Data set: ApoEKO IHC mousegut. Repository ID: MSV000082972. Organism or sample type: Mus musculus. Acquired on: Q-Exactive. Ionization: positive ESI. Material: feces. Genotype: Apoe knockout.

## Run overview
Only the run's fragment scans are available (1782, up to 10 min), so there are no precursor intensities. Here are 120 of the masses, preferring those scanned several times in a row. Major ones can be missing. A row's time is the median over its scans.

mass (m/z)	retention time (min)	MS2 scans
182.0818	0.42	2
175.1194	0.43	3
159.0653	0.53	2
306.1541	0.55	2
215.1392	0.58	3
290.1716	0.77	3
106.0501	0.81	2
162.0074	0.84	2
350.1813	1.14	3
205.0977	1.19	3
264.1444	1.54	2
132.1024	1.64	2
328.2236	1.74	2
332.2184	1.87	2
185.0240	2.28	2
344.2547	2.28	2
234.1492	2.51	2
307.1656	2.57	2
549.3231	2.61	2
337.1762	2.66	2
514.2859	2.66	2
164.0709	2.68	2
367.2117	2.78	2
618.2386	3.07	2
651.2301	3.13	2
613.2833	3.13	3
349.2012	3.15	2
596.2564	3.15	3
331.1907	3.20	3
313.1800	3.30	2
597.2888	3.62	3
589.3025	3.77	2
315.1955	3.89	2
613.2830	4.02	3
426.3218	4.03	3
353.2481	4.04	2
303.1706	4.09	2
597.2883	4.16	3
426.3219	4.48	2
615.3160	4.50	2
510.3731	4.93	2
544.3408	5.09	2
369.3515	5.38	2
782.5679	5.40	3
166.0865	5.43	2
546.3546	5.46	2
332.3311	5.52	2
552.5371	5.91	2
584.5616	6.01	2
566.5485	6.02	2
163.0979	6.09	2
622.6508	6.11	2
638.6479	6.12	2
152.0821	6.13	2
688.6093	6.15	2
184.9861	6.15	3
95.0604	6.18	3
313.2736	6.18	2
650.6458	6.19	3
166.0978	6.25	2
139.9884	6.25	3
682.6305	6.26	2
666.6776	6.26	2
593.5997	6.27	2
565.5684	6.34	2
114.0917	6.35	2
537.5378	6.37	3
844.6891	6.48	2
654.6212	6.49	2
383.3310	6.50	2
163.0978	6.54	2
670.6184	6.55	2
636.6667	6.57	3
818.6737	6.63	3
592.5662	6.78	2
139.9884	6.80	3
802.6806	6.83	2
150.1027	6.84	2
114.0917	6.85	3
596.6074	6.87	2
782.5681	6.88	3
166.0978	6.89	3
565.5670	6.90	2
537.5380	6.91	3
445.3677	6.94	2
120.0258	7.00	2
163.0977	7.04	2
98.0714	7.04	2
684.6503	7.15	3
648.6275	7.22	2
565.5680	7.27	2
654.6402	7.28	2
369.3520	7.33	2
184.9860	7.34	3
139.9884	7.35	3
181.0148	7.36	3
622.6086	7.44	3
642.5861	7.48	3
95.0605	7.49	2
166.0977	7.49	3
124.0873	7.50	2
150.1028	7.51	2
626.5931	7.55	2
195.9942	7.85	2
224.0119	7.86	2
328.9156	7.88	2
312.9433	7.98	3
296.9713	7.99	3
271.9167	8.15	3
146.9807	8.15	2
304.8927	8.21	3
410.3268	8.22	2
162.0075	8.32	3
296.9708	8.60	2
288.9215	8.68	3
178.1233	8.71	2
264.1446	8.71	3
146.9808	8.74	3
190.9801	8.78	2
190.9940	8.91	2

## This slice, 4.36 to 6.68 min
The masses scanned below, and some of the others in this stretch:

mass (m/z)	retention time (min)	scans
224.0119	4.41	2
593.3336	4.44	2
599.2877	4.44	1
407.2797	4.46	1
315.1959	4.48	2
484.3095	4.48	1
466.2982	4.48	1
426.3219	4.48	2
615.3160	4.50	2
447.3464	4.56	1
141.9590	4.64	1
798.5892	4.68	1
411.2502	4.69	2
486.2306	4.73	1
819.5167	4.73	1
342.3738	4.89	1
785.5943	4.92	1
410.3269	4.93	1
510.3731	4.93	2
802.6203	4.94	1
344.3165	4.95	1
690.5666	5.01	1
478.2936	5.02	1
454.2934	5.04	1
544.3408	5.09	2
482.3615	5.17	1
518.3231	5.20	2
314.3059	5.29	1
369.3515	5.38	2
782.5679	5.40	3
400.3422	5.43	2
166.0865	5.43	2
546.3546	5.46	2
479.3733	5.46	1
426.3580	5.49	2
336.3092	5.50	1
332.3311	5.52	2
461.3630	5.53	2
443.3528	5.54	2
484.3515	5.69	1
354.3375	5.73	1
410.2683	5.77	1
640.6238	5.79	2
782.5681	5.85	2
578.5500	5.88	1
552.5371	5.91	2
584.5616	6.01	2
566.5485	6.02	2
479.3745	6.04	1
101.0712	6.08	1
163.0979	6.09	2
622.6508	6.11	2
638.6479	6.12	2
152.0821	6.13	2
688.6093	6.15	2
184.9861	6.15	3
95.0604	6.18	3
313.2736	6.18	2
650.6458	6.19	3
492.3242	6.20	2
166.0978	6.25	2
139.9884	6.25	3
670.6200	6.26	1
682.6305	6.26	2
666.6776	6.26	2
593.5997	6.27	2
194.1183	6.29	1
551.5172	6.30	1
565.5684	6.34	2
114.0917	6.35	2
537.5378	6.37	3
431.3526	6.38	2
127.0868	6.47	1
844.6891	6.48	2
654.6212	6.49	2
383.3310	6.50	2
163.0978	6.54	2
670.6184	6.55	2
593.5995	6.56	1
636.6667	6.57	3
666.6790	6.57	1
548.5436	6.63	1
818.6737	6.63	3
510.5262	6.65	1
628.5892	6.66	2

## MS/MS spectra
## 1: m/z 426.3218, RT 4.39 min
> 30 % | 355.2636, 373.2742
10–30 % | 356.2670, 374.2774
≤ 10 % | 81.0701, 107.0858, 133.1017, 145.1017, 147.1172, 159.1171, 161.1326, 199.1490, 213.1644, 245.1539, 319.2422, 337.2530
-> [M+NH4]+ of cholic acid (C24H40O5); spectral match. CC(CCC(=O)O)C1CCC2C3C(O)CC4CC(O)CCC4(C)C3CC(O)C12C. Class: Steroids and steroid derivatives.
Fragment ions: 373.2742 = C24H37O3+ (loss of 2 H2O + NH3) | 355.2636 = C24H35O2+ | 337.2530 = C24H33O+ | 213.1644 = C16H21+ | 199.1490 = C15H19+ | 161.1326 = C12H17+ | 159.1171 = C12H15+ | 147.1172 = C11H15+ | 145.1017 = C11H13+ | 133.1017 = C10H13+ | 107.0858 = C8H11+ | 81.0701 = C6H9+

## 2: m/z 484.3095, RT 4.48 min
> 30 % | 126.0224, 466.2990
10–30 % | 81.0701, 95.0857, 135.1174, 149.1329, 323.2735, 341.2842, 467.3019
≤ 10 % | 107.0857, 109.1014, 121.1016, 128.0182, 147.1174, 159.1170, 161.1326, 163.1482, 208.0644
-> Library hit: Taurolithocholic acid; C26H45NO5S; [M+H]+; CC(CCC(=O)NCCS(=O)(=O)O)C1CCC2C3CCC4CC(O)CCC4(C)C3CCC12C. Class: Lipids and lipid-like molecules / Steroids and steroid derivatives.
Fragment ions: 466.2990 = C26H44NO4S+ (loss of H2O) | 341.2842 = C24H37O+ | 323.2735 = C24H35+ | 208.0644 = C7H14NO4S+ (piece *C(C)CCC(=O)NCCS(=O)(=O)O) | 163.1482 = C12H19+ | 161.1326 = C12H17+ | 159.1170 = C12H15+ | 149.1329 = C11H17+ | 147.1174 = C11H15+ | 135.1174 = C10H15+ | 126.0224 = C2H8NO3S+ | 121.1016 = C9H13+ | 109.1014 = C8H13+ | 107.0857 = C8H11+ | 95.0857 = C7H11+ | 81.0701 = C6H9+

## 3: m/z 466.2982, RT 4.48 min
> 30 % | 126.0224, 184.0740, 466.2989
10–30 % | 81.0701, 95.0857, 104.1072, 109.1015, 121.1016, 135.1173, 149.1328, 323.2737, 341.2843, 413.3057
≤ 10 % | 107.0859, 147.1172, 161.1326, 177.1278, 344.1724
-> Comes out with scan 2, and together they fit one molecule, C26H45NO5S, as [M+H]+ there and [M+H-H2O]+ here. That would make the ion C26H44NO4S+.
Fragment ions: 466.2989 = C26H44NO4S+ precursor | 341.2843 = C24H37O+ | 323.2737 = C24H35+ | 177.1278 = C12H17O+ | 161.1326 = C12H17+ | 149.1328 = C11H17+ | 147.1172 = C11H15+ | 135.1173 = C10H15+ | 126.0224 = C2H8NO3S+ | 121.1016 = C9H13+ | 109.1015 = C8H13+ | 107.0859 = C8H11+ | 104.1072 = C5H14NO+ | 95.0857 = C7H11+ | 81.0701 = C6H9+

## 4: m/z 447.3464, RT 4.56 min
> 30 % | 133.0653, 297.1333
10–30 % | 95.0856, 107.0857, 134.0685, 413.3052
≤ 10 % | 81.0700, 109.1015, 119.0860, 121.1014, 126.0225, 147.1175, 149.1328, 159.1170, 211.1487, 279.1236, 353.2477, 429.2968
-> Composition C28H47O4+; not identified further. Confidence 0.95.
Fragment ions: 413.3052 = C27H41O3+ | 211.1487 = C16H19+ | 159.1170 = C12H15+ | 149.1328 = C11H17+ | 147.1175 = C11H15+ | 133.0653 = C9H9O+ | 121.1014 = C9H13+ | 119.0860 = C9H11+ | 109.1015 = C8H13+ | 107.0857 = C8H11+ | 95.0856 = C7H11+ | 81.0700 = C6H9+

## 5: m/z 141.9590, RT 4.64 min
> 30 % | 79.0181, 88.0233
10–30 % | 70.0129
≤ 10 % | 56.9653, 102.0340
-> No formula scored well. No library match.

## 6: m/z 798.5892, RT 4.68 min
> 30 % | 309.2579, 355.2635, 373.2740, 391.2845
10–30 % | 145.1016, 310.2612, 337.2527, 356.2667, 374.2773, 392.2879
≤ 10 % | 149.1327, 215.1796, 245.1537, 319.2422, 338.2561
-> [2M+NH4]+ of C24H38O4; probably 12-Ketolithocholic acid, CC(CCC(=O)O)C1CCC2C3CCC4CC(O)CCC4(C)C3CC(=O)C12C or a near isomer. Confidence 0.76. Likely class: Steroids and steroid derivatives. This ion alone may not settle the call.
Fragment ions: 391.2845 = C24H39O4+ | 373.2740 = C24H37O3+ | 355.2635 = C24H35O2+ | 337.2527 = C24H33O+ | 319.2422 = C24H31+ | 309.2579 = C23H33+ | 245.1537 = C16H21O2+ | 215.1796 = C16H23+ | 149.1327 = C11H17+ | 145.1016 = C11H13+

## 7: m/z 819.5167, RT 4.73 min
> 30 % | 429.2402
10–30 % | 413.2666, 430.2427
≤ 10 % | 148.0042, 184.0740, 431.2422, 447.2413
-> Appears at about the same time as scan 6, and together they fit one molecule, C24H38O4, as [2M+NH4]+ there and [2M+K]+ here. So this ion is probably C48H76KO8+.
Fragment ions: 429.2402 = C24H38KO4+ | 413.2666 = C21H42KO5+

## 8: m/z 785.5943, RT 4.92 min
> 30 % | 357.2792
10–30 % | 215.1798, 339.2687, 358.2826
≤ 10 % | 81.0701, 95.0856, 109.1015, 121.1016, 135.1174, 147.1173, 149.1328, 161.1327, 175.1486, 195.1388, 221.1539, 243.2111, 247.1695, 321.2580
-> Composition C48H81O8+; not identified further. Confidence 1.00. Likely class: Steroids and steroid derivatives.
Fragment ions: 357.2792 = C24H37O2+ | 339.2687 = C24H35O+ | 321.2580 = C24H33+ | 247.1695 = C16H23O2+ | 243.2111 = C18H27+ | 221.1539 = C14H21O2+ | 215.1798 = C16H23+ | 195.1388 = C12H19O2+ | 175.1486 = C13H19+ | 161.1327 = C12H17+ | 149.1328 = C11H17+ | 147.1173 = C11H15+ | 135.1174 = C10H15+ | 121.1016 = C9H13+ | 109.1015 = C8H13+ | 95.0856 = C7H11+ | 81.0701 = C6H9+

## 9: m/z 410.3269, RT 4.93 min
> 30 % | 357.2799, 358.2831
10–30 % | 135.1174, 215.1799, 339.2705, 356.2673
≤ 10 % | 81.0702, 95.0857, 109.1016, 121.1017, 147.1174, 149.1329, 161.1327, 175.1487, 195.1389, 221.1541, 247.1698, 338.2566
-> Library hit: Deoxycholic acid; C24H40O4; [M+NH4]+; CC(CCC(=O)O)C1CCC2C3CCC4CC(O)CCC4(C)C3CC(O)C12C. Could also be ChenoDeoxyCholic acid (CC(CCC(=O)O)C1CCC2C3C(O)CC4CC(O)CCC4(C)C3CCC12C). Class: Lipids and lipid-like molecules > Steroids and steroid derivatives.
Fragment ions: 357.2799 = C24H37O2+ (loss of 2 H2O + NH3) | 339.2705 = C24H35O+ | 221.1541 = C14H21O2+ | 215.1799 = C16H23+ | 195.1389 = C12H19O2+ | 175.1487 = C13H19+ | 161.1327 = C12H17+ | 149.1329 = C11H17+ | 147.1174 = C11H15+ | 135.1174 = C10H15+ | 121.1017 = C9H13+ | 109.1016 = C8H13+ | 95.0857 = C7H11+ | 81.0702 = C6H9+

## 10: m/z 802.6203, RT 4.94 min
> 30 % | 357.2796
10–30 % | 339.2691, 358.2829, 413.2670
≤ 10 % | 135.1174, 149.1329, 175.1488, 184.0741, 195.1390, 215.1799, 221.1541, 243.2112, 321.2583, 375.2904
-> Appears at about the same time as scan 9, and the two masses fit one molecule, C24H40O4, as [M+NH4]+ there and [2M+NH4]+ here. So this ion is probably C48H84NO8+.
Fragment ions: 375.2904 = C24H39O3+ | 357.2796 = C24H37O2+ | 339.2691 = C24H35O+ | 321.2583 = C24H33+ | 243.2112 = C18H27+ | 221.1541 = C14H21O2+ | 215.1799 = C16H23+ | 195.1390 = C12H19O2+ | 175.1488 = C13H19+ | 149.1329 = C11H17+ | 135.1174 = C10H15+

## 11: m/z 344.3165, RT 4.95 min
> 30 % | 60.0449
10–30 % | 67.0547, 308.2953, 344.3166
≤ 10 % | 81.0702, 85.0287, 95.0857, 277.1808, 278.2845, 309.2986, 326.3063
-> C20H42NO3+; most likely C20H41NO3 as [M+H]+. No structure assigned. Confidence 0.96.
Fragment ions: 344.3166 = C20H42NO3+ precursor | 326.3063 = C20H40NO2+ (loss of H2O) | 308.2953 = C20H38NO+ (loss of 2 H2O) | 278.2845 = C19H36N+ | 95.0857 = C7H11+ | 85.0287 = C4H5O2+ | 81.0702 = C6H9+ | 67.0547 = C5H7+ | 60.0449 = C2H6NO+

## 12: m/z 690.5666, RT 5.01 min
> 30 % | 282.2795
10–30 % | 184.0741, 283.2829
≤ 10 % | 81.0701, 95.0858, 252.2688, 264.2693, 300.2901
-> Ranked ion formulas (unconfirmed): C42H76NO6+ 0.79. Top candidate: [M+NH4]+ of C42H72O6. If C42H76NO6+: fragment formulas: 300.2901 C18H38NO2+, 282.2795 C18H36NO+, 264.2693 C18H34N+, 252.2688 C17H34N+, 95.0858 C7H11+, 81.0701 C6H9+. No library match.

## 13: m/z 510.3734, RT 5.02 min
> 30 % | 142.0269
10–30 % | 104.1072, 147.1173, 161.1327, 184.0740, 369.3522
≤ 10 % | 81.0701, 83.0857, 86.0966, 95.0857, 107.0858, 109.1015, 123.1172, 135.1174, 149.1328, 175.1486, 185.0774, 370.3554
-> Composition C29H53NO4P+; not identified further. Confidence 1.00. Likely class: Steroids and steroid derivatives.
Fragment ions: 369.3522 = C27H45+ | 184.0740 = C5H15NO4P+ | 175.1486 = C13H19+ | 161.1327 = C12H17+ | 149.1328 = C11H17+ | 147.1173 = C11H15+ | 142.0269 = C2H9NO4P+ | 135.1174 = C10H15+ | 123.1172 = C9H15+ | 109.1015 = C8H13+ | 107.0858 = C8H11+ | 104.1072 = C5H14NO+ | 95.0857 = C7H11+ | 86.0966 = C5H12N+ | 83.0857 = C6H11+ | 81.0701 = C6H9+

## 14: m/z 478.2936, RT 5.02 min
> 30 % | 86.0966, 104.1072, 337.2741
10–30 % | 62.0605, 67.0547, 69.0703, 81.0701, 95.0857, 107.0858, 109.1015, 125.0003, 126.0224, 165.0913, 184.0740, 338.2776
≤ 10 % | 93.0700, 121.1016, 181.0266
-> Composition C23H45NO7P+; not identified further. Confidence 0.97. Likely class: Glycerophospholipids.
Fragment ions: 337.2741 = C21H37O3+ | 184.0740 = C5H15NO4P+ | 181.0266 = C5H10O5P+ | 165.0913 = C10H13O2+ | 125.0003 = C2H6O4P+ | 121.1016 = C9H13+ | 109.1015 = C8H13+ | 107.0858 = C8H11+ | 104.1072 = C5H14NO+ | 95.0857 = C7H11+ | 93.0700 = C7H9+ | 86.0966 = C5H12N+ | 81.0701 = C6H9+ | 69.0703 = C5H9+ | 67.0547 = C5H7+ | 62.0605 = C2H8NO+

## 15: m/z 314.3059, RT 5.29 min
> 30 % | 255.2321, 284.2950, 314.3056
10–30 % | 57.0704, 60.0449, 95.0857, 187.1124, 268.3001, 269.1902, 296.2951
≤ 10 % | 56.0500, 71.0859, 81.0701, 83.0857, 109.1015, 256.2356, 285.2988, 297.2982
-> Composition C19H40NO2+; not identified further. Confidence 0.97.
Fragment ions: 314.3056 = C19H40NO2+ precursor | 296.2951 = C19H38NO+ (loss of H2O) | 284.2950 = C18H38NO+ (loss of CH2O) | 268.3001 = C18H38N+ (loss of CH2O2) | 255.2321 = C16H31O2+ (loss of C3H9N) | 109.1015 = C8H13+ | 95.0857 = C7H11+ | 83.0857 = C6H11+ | 81.0701 = C6H9+ | 71.0859 = C5H11+ | 60.0449 = C2H6NO+ | 57.0704 = C4H9+ | 56.0500 = C3H6N+

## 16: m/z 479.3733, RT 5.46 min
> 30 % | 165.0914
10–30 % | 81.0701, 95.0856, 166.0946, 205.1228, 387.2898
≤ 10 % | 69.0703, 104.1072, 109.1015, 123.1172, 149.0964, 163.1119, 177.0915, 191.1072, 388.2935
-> C29H51O5+; most likely C29H50O5 as [M+H]+. No structure assigned. Confidence 0.98. Likely class: Prenol lipids.
Fragment ions: 205.1228 = C13H17O2+ | 191.1072 = C12H15O2+ | 177.0915 = C11H13O2+ | 165.0914 = C10H13O2+ | 163.1119 = C11H15O+ | 149.0964 = C10H13O+ | 123.1172 = C9H15+ | 109.1015 = C8H13+ | 95.0856 = C7H11+ | 81.0701 = C6H9+ | 69.0703 = C5H9+

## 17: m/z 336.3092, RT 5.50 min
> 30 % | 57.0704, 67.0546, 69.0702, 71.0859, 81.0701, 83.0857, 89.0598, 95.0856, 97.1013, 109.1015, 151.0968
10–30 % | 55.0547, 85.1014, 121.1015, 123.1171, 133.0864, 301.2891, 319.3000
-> [M+NH4]+ of C18H38O4; probably Triethylene Glycol Monododecyl Ether, CCCCCCCCCCCCOCCOCCOCCO or a near isomer. Confidence 0.75.
Fragment ions: 151.0968 = C6H15O4+ | 123.1171 = C9H15+ | 121.1015 = C9H13+ | 109.1015 = C8H13+ | 97.1013 = C7H13+ | 95.0856 = C7H11+ | 85.1014 = C6H13+ | 83.0857 = C6H11+ | 81.0701 = C6H9+ | 71.0859 = C5H11+ | 69.0702 = C5H9+ | 67.0546 = C5H7+ | 57.0704 = C4H9+ | 55.0547 = C4H7+

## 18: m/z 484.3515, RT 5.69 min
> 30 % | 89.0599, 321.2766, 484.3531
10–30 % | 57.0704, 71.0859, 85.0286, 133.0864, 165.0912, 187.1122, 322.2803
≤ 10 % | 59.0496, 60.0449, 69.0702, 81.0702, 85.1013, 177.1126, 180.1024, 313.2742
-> By mass alone: 133.0864 C6H13O3+, 89.0599 C4H9O2+, 85.1013 C6H13+, 85.0286 C4H5O2+, 81.0702 C6H9+, 71.0859 C5H11+, 69.0702 C5H9+, 60.0449 C2H6NO+, 59.0496 C3H7O+, 57.0704 C4H9+. No formula scored well. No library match.

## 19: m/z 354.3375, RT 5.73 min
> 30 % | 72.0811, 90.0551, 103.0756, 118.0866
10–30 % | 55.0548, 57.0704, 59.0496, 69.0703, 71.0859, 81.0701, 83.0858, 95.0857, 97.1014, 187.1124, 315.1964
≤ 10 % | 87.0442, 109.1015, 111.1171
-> Ion formula probably C22H44NO2+. Confidence 0.52.
Fragment ions: 111.1171 = C8H15+ | 109.1015 = C8H13+ | 103.0756 = C5H11O2+ | 97.1014 = C7H13+ | 95.0857 = C7H11+ | 87.0442 = C4H7O2+ | 83.0858 = C6H11+ | 81.0701 = C6H9+ | 71.0859 = C5H11+ | 69.0703 = C5H9+ | 59.0496 = C3H7O+ | 57.0704 = C4H9+ | 55.0548 = C4H7+

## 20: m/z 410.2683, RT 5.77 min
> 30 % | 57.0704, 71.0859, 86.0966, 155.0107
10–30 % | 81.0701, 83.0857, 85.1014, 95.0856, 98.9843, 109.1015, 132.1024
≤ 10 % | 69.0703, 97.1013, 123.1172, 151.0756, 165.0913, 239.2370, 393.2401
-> Composition C19H41NO6P+; not identified further. Confidence 0.99. Likely class: Glycerophospholipids.
Fragment ions: 393.2401 = C19H38O6P+ (loss of NH3) | 239.2370 = C16H31O+ | 165.0913 = C10H13O2+ | 155.0107 = C3H8O5P+ | 151.0756 = C9H11O2+ | 123.1172 = C9H15+ | 109.1015 = C8H13+ | 98.9843 = H4O4P+ | 97.1013 = C7H13+ | 95.0856 = C7H11+ | 85.1014 = C6H13+ | 83.0857 = C6H11+ | 81.0701 = C6H9+ | 71.0859 = C5H11+ | 69.0703 = C5H9+ | 57.0704 = C4H9+

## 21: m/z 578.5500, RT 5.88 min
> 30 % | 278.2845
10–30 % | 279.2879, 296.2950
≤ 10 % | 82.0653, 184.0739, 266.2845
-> C37H72NO3+; most likely C37H71NO3 as [M+H]+. No structure assigned. Confidence 0.97. Likely class: Sphingolipids.
Fragment ions: 296.2950 = C19H38NO+ | 278.2845 = C19H36N+ | 266.2845 = C18H36N+ | 82.0653 = C5H8N+

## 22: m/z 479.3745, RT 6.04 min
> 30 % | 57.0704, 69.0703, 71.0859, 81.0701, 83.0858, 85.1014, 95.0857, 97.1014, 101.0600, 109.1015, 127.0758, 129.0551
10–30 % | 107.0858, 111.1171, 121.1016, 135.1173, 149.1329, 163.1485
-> Ion formula probably C29H51O5+. This ion alone may not settle the call. Confidence 0.72.
Fragment ions: 163.1485 = C12H19+ | 149.1329 = C11H17+ | 135.1173 = C10H15+ | 129.0551 = C6H9O3+ | 127.0758 = C7H11O2+ | 121.1016 = C9H13+ | 111.1171 = C8H15+ | 109.1015 = C8H13+ | 107.0858 = C8H11+ | 101.0600 = C5H9O2+ | 97.1014 = C7H13+ | 95.0857 = C7H11+ | 85.1014 = C6H13+ | 83.0858 = C6H11+ | 81.0701 = C6H9+ | 71.0859 = C5H11+ | 69.0703 = C5H9+ | 57.0704 = C4H9+

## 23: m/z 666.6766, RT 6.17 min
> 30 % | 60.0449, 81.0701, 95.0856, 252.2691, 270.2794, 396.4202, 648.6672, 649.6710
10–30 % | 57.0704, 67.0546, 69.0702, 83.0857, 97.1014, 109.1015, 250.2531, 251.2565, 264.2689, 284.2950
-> C43H88NO3+; most likely C43H87NO3 as [M+H]+. No structure assigned. Confidence 0.96.
Fragment ions: 648.6672 = C43H86NO2+ (loss of H2O) | 396.4202 = C26H54NO+ | 284.2950 = C18H38NO+ | 270.2794 = C17H36NO+ | 264.2689 = C18H34N+ | 252.2691 = C17H34N+ | 250.2531 = C17H32N+ | 109.1015 = C8H13+ | 97.1014 = C7H13+ | 95.0856 = C7H11+ | 83.0857 = C6H11+ | 81.0701 = C6H9+ | 69.0702 = C5H9+ | 67.0546 = C5H7+ | 60.0449 = C2H6NO+ | 57.0704 = C4H9+

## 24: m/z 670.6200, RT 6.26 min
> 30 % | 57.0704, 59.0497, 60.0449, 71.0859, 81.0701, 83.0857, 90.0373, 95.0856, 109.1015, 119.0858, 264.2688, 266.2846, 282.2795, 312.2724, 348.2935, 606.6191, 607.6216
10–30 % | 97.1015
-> By mass alone: 119.0858 C9H11+, 109.1015 C8H13+, 97.1015 C7H13+, 95.0856 C7H11+, 83.0857 C6H11+, 81.0701 C6H9+, 71.0859 C5H11+, 60.0449 C2H6NO+, 59.0497 C3H7O+, 57.0704 C4H9+. No formula scored well. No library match.

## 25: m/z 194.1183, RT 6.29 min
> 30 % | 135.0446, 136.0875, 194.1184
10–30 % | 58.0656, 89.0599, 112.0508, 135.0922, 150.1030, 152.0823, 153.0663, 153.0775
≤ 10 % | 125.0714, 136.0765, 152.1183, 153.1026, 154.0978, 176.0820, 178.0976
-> Ion formula probably C11H16NO2+. This spectrum alone may not be enough to confirm it.

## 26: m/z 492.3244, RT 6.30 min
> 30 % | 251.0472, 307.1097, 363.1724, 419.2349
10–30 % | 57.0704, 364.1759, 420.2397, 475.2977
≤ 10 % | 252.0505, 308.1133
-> Tentatively bis(2,4-ditert-butylphenyl) hydrogen phosphate, CC(C)(C)c1ccc(OP(=O)(O)Oc2ccc(C(C)(C)C)cc2C(C)(C)C)c(C(C)(C)C)c1 (C28H43O4P, [M+NH4]+). Confidence 0.64. Likely class: Organic phosphoric acids and derivatives.
Structure candidates for C28H43O4P [M+NH4]+, most likely first: bis(2,4-ditert-butylphenyl) hydrogen phosphate, CC(C)(C)c1ccc(OP(=O)(O)Oc2ccc(C(C)(C)C)cc2C(C)(C)C)c(C(C)(C)C)c1 0.64 | bis(2,6-ditert-butylphenyl) hydrogen phosphate, CC(C)(C)c1cccc(C(C)(C)C)c1OP(=O)(O)Oc1c(C(C)(C)C)cccc1C(C)(C)C 0.04 | bis(3,5-ditert-butylphenyl) hydrogen phosphate, CC(C)(C)c1cc(OP(=O)(O)Oc2cc(C(C)(C)C)cc(C(C)(C)C)c2)cc(C(C)(C)C)c1 0.03 | something else 0.29
Fragment ions: 475.2977 = C28H44O4P+ (loss of NH3) | 419.2349 = C24H36O4P+ (loss of C4H11N) | 363.1724 = C20H28O4P+ | 307.1097 = C16H20O4P+ | 251.0472 = C12H12O4P+ | 57.0704 = C4H9+

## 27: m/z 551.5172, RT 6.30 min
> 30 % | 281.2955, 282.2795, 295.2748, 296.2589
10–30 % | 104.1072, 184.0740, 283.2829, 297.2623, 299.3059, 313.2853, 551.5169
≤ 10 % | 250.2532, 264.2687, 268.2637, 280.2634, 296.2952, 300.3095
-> Ion formula probably C34H67N2O3+. Confidence 0.59.
Fragment ions: 551.5169 = C34H67N2O3+ precursor | 313.2853 = C18H37N2O2+ | 299.3059 = C18H39N2O+ | 296.2952 = C19H38NO+ | 296.2589 = C18H34NO2+ | 295.2748 = C18H35N2O+ | 282.2795 = C18H36NO+ | 281.2955 = C18H37N2+ | 280.2634 = C18H34NO+ | 268.2637 = C17H34NO+ | 264.2687 = C18H34N+ | 250.2532 = C17H32N+ | 104.1072 = C5H14NO+

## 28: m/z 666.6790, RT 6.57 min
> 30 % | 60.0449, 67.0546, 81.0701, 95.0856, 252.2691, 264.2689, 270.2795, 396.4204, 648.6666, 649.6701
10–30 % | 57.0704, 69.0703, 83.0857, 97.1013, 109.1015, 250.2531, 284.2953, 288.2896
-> C43H88NO3+; most likely C43H87NO3 as [M+H]+. No structure assigned. Confidence 0.96.
Fragment ions: 648.6666 = C43H86NO2+ (loss of H2O) | 396.4204 = C26H54NO+ | 288.2896 = C17H38NO2+ | 284.2953 = C18H38NO+ | 270.2795 = C17H36NO+ | 264.2689 = C18H34N+ | 252.2691 = C17H34N+ | 250.2531 = C17H32N+ | 109.1015 = C8H13+ | 97.1013 = C7H13+ | 95.0856 = C7H11+ | 83.0857 = C6H11+ | 81.0701 = C6H9+ | 69.0703 = C5H9+ | 67.0546 = C5H7+ | 60.0449 = C2H6NO+ | 57.0704 = C4H9+

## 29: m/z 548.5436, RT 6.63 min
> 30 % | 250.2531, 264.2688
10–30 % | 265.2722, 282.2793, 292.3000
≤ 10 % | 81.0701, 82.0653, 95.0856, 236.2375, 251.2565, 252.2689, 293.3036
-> Level 3: Cer 36:1;O2 | C36H71NO3 | [M+H-H2O]+.
Fragment ions: 292.3000 = C20H38N+ | 282.2793 = C18H36NO+ | 264.2688 = C18H34N+ | 252.2689 = C17H34N+ | 250.2531 = C17H32N+ | 236.2375 = C16H30N+ | 95.0856 = C7H11+ | 82.0653 = C5H8N+ | 81.0701 = C6H9+

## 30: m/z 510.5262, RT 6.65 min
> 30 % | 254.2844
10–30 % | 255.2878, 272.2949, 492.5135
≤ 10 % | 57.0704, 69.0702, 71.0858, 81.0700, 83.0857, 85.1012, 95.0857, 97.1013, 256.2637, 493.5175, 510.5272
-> Formula C33H67NO2 ([M+H]+), rings plus double bonds: 1. No structure assigned.
Fragment ions: 510.5272 = C33H68NO2+ precursor | 492.5135 = C33H66NO+ (loss of H2O) | 272.2949 = C17H38NO+ | 256.2637 = C16H34NO+ | 254.2844 = C17H36N+ | 97.1013 = C7H13+ | 95.0857 = C7H11+ | 85.1012 = C6H13+ | 83.0857 = C6H11+ | 81.0700 = C6H9+ | 71.0858 = C5H11+ | 69.0702 = C5H9+ | 57.0704 = C4H9+

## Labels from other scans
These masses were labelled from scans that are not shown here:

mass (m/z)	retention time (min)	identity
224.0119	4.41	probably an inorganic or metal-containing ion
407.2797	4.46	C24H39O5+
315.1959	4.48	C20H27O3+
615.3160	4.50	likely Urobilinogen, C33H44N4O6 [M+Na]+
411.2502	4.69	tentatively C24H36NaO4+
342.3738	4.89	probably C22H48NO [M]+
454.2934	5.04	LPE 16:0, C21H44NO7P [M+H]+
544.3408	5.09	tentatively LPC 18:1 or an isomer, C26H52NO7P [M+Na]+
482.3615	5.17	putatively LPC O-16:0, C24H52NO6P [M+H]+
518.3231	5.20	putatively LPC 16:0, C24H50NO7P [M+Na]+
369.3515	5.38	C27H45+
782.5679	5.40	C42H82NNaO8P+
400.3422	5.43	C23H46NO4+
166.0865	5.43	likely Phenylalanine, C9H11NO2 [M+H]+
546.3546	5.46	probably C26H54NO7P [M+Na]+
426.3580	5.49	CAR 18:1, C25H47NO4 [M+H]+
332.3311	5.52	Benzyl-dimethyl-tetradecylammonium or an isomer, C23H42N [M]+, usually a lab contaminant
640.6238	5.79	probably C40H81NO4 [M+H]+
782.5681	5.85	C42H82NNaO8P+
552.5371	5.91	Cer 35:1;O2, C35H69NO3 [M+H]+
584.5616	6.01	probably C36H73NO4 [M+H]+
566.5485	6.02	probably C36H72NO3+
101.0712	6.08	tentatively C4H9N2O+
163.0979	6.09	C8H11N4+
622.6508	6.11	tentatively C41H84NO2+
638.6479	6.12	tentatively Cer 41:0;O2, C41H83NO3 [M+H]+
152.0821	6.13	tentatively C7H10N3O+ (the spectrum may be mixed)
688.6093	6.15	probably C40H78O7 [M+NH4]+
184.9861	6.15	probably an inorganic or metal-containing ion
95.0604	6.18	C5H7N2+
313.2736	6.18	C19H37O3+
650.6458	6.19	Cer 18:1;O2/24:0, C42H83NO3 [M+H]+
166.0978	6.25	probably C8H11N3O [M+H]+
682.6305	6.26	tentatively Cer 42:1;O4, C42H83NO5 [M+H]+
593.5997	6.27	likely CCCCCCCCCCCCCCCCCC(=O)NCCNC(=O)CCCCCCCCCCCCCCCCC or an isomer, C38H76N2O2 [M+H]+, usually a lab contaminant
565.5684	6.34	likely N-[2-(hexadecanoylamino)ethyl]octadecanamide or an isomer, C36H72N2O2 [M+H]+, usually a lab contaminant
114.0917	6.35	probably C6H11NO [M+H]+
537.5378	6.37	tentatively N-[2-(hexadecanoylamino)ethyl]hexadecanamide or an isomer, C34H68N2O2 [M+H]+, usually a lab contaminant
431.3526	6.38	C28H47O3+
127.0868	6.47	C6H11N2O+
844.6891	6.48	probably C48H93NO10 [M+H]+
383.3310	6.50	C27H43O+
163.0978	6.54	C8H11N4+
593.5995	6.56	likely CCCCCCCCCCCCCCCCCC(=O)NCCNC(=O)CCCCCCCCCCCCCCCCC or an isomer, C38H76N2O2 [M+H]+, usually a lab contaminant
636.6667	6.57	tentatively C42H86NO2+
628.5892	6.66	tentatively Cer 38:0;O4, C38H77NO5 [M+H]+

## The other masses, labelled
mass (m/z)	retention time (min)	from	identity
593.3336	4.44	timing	probably [M+H]+ of the molecule that gives 615.3160 (likely Urobilinogen)
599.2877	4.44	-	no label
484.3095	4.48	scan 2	putatively Taurolithocholic acid, C26H45NO5S [M+H]+
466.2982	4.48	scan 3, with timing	probably [M+H-H2O]+ of the molecule that gives 484.3095 (putatively Taurolithocholic acid)
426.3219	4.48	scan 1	putatively cholic acid, C24H40O5 [M+NH4]+
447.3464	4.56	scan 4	C28H47O4+
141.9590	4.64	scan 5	no label
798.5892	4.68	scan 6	likely 12-Ketolithocholic acid or an isomer, C24H38O4 [2M+NH4]+
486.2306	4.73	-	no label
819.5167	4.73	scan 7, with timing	probably [2M+K]+ of the molecule that gives 798.5892 (likely 12-Ketolithocholic acid or an isomer)
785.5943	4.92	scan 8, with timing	probably [2M+H]+ of the molecule that gives 410.3269 (putatively Deoxycholic acid or an isomer)
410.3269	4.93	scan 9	putatively Deoxycholic acid or an isomer, C24H40O4 [M+NH4]+
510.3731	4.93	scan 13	C29H53NO4P+
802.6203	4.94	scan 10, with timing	probably [2M+NH4]+ of the molecule that gives 410.3269 (putatively Deoxycholic acid or an isomer)
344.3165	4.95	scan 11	probably C20H41NO3 [M+H]+
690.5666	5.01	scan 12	no label
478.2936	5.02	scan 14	C23H45NO7P+
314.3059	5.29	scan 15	C19H40NO2+
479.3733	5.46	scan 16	probably C29H50O5 [M+H]+
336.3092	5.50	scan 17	likely Triethylene Glycol Monododecyl Ether or an isomer, C18H38O4 [M+NH4]+, usually a lab contaminant
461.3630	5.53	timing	probably [M+H-H2O]+ of the molecule that gives 479.3733 (C29H50O5)
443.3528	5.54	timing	probably [M+H-2H2O]+ of the molecule that gives 479.3733 (C29H50O5)
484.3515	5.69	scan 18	no label
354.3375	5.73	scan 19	tentatively C22H44NO2+
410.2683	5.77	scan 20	C19H41NO6P+
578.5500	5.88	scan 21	probably C37H71NO3 [M+H]+
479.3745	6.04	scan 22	tentatively C29H51O5+
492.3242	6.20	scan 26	tentatively bis(2,4-ditert-butylphenyl) hydrogen phosphate, C28H43O4P [M+NH4]+, usually a lab contaminant
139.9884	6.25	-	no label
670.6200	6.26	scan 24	no label
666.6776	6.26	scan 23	probably C43H87NO3 [M+H]+
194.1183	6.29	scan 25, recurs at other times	tentatively C11H16NO2+ (perhaps background, or a peak's tail)
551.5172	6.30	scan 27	tentatively C34H67N2O3+
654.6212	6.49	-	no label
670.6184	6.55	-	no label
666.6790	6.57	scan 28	probably C43H87NO3 [M+H]+
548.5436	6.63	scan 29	Cer 36:1;O2, C36H71NO3 [M+H-H2O]+
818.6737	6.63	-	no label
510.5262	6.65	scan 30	probably C33H67NO2 [M+H]+

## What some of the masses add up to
- At 4.48 min, 2 masses probably come from one molecule, putatively Taurolithocholic acid (C26H45NO5S): 484.3095 [M+H]+ and 466.2982 [M+H-H2O]+.
- At 4.50 min, 2 masses probably come from one molecule, likely Urobilinogen (C33H44N4O6): 615.3160 [M+Na]+ and 593.3336 [M+H]+.
- At 4.68 min, 2 masses probably come from one molecule, likely 12-Ketolithocholic acid or an isomer (C24H38O4): 798.5892 [2M+NH4]+ and 819.5167 [2M+K]+.
- At 4.93 min, 3 masses probably come from one molecule, putatively Deoxycholic acid or an isomer (C24H40O4): 410.3269 [M+NH4]+, 785.5943 [2M+H]+ and 802.6203 [2M+NH4]+.
- At 5.46 min, 3 masses probably come from one molecule, C29H50O5: 479.3733 [M+H]+, 461.3630 [M+H-H2O]+ and 443.3528 [M+H-2H2O]+.